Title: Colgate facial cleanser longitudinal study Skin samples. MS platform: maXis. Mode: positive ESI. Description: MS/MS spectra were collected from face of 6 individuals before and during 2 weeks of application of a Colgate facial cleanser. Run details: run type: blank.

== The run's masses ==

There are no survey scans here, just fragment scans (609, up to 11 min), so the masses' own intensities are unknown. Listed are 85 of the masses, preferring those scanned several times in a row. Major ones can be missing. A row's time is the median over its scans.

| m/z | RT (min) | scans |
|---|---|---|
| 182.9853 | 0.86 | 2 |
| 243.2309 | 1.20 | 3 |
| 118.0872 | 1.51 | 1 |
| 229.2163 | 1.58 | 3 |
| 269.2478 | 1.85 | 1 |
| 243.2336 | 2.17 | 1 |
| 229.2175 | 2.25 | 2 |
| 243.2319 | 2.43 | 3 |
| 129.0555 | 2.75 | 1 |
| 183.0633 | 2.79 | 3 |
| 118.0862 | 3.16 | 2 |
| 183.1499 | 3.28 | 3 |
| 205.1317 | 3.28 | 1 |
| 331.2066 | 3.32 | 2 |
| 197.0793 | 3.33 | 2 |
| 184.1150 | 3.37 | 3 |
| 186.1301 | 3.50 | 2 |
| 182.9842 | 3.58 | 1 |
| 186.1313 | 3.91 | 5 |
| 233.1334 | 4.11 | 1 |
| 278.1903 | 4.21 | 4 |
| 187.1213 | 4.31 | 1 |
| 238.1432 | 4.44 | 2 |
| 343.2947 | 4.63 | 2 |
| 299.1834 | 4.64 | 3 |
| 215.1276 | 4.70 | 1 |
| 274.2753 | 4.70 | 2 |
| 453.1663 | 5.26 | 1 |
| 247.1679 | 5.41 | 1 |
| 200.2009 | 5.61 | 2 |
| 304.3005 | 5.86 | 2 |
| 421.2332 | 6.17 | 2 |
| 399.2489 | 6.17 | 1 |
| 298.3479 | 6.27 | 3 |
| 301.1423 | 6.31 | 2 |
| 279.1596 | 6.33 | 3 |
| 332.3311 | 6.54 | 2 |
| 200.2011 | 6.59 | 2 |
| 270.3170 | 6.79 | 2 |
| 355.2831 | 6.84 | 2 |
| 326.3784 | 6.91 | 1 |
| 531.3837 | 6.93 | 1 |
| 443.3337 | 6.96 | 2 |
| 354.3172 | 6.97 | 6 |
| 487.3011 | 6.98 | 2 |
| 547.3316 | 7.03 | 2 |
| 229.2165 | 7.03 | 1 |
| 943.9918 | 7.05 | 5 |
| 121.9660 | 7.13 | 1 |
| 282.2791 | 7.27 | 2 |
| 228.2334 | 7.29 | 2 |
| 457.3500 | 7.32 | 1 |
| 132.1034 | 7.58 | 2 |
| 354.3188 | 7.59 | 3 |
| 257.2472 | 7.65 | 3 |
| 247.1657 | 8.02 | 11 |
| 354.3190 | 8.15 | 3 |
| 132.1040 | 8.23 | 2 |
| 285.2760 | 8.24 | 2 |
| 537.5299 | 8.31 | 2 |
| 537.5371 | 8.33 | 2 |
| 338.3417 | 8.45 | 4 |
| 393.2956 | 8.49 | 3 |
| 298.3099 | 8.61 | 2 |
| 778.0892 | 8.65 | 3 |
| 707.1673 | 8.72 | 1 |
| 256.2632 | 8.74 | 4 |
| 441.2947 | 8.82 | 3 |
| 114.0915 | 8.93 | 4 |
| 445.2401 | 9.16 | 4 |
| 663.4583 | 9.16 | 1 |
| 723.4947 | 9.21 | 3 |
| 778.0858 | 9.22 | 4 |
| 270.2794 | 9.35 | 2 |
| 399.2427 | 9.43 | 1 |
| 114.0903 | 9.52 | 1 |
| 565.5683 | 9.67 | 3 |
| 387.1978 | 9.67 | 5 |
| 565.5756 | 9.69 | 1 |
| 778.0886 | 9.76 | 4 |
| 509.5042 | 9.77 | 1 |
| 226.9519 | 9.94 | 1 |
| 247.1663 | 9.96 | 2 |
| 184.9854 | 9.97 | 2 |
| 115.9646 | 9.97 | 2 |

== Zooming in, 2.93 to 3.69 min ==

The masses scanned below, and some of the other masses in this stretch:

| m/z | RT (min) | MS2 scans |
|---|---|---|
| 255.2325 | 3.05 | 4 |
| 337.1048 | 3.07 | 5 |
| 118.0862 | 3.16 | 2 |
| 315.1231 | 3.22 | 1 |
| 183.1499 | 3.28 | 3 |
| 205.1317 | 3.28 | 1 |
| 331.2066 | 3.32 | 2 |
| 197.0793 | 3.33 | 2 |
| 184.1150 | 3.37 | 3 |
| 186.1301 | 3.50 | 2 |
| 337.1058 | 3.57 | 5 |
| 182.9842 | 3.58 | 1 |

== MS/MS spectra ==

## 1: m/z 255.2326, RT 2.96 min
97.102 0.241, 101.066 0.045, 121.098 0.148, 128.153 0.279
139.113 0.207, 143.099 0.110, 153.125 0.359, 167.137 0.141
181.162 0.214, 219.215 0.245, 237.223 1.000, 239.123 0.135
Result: A weak lead: FA 16:1, C16H30O2, [M+H]+.

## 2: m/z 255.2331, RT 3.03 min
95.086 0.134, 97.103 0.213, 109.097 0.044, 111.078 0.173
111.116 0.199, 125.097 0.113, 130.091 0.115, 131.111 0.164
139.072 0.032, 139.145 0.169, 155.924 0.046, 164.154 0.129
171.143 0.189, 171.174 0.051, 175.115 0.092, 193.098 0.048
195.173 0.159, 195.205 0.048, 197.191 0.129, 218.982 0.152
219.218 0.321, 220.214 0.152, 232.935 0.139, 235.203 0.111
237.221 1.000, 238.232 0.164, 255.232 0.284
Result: Ion C16H31O2+, likely [M+H]+ of C16H30O2; structure open.

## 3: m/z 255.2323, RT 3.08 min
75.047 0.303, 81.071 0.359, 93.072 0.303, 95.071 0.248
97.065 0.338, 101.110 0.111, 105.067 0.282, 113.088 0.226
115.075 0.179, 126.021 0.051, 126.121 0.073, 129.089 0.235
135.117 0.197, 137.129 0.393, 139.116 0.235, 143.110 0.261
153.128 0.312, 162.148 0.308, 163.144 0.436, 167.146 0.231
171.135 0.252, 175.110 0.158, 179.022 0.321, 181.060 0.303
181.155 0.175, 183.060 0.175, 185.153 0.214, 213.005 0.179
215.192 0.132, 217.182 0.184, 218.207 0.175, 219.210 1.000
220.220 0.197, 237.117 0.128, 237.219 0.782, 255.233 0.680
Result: Composition C16H31O2+; not identified further. Some main peaks are unassigned, so the spectrum may be mixed.

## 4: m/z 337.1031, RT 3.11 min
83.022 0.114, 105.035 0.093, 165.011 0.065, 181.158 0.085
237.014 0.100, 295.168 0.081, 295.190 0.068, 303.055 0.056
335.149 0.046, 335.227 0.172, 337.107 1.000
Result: Tentative composition C18H18NaO5+. This ion alone may not settle the call.

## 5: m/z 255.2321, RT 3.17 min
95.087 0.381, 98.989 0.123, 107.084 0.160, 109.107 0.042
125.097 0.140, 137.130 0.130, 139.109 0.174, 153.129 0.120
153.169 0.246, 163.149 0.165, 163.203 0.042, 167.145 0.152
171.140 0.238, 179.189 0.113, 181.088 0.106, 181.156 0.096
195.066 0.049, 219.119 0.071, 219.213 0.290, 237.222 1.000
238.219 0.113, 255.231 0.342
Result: Ion C16H31O2+, likely [M+H]+ of C16H30O2; structure open.

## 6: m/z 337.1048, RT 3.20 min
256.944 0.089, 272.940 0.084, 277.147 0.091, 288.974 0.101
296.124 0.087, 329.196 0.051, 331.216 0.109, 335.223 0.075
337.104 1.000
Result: Tentative composition C18H18NaO5+. This ion alone may not settle the call.

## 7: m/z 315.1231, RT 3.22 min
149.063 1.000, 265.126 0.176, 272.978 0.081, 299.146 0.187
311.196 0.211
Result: Tentative composition C18H19O5+. This scan alone may not settle the call. Some main peaks are unassigned, so the spectrum may be mixed.

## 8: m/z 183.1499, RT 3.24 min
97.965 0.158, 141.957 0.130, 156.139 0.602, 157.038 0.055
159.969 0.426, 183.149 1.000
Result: Ion C10H19N2O+, likely [M+H]+ of C10H18N2O; structure open.

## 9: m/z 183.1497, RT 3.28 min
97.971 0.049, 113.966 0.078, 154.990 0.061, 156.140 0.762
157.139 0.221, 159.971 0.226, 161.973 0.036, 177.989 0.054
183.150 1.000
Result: Composition C10H19N2O+; not identified further. This scan alone may not settle the call.

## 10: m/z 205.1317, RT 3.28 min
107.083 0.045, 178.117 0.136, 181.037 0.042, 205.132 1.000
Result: Appears at about the same time as scan 8, and together they fit one molecule, C10H18N2O, as [M+H]+ there and [M+Na]+ here. So this ion is probably C10H18N2NaO+.

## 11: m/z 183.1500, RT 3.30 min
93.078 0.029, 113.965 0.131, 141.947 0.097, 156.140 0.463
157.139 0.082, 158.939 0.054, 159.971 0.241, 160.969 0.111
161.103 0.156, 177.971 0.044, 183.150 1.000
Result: Composition C10H19N2O+; not identified further. This scan alone may not settle the call.

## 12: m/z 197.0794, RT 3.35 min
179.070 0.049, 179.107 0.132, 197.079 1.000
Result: Tentative composition C8H14NaO4+. This scan alone may not settle the call.

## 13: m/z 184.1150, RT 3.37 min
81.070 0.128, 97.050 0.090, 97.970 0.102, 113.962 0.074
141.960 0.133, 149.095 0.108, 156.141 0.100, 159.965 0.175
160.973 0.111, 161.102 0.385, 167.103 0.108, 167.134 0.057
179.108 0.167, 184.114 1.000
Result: Unassigned.

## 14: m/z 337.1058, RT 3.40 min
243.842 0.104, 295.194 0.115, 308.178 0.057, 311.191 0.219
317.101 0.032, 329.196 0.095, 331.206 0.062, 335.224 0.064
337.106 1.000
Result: Tentative composition C18H18NaO5+. This ion alone may not settle the call.

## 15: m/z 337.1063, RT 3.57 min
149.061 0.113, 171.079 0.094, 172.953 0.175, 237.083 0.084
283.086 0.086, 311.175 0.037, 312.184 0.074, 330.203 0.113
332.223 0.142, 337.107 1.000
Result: Tentative composition C18H18NaO5+. This ion alone may not settle the call.

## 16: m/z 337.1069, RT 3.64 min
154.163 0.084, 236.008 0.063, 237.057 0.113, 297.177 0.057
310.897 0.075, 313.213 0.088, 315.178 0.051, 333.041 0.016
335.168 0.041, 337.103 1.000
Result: Tentative composition C18H18NaO5+. This ion alone may not settle the call.

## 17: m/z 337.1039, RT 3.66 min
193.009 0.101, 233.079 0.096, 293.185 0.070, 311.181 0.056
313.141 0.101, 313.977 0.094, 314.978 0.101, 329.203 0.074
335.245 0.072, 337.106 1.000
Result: Tentative composition C18H18NaO5+. This ion alone may not settle the call.

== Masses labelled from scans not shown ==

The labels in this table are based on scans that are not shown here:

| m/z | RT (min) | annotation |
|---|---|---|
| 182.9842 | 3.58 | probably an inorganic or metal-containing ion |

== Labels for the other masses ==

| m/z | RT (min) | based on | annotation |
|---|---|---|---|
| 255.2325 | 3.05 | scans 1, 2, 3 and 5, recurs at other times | tentatively FA 16:1, C16H30O2 [M+H]+ (perhaps background, or a peak's tail) |
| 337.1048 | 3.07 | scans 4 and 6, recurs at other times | tentatively C18H18NaO5+ (perhaps background, or a peak's tail) |
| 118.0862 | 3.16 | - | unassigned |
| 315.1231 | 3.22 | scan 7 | tentatively C18H19O5+ (the spectrum may be mixed) |
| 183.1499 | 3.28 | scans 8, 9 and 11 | probably C10H18N2O [M+H]+ |
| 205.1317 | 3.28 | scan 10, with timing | probably [M+Na]+ of the molecule that gives 183.1499 (C10H18N2O) |
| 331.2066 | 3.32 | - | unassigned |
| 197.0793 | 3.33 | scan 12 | tentatively C8H14NaO4+ |
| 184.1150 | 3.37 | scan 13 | unassigned |
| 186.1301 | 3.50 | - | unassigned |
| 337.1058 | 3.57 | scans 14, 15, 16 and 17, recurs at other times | tentatively C18H18NaO5+ (perhaps background, or a peak's tail) |

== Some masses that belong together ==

- At 3.28 min, 2 masses probably come from one molecule, C10H18N2O: 183.1499 [M+H]+ and 205.1317 [M+Na]+.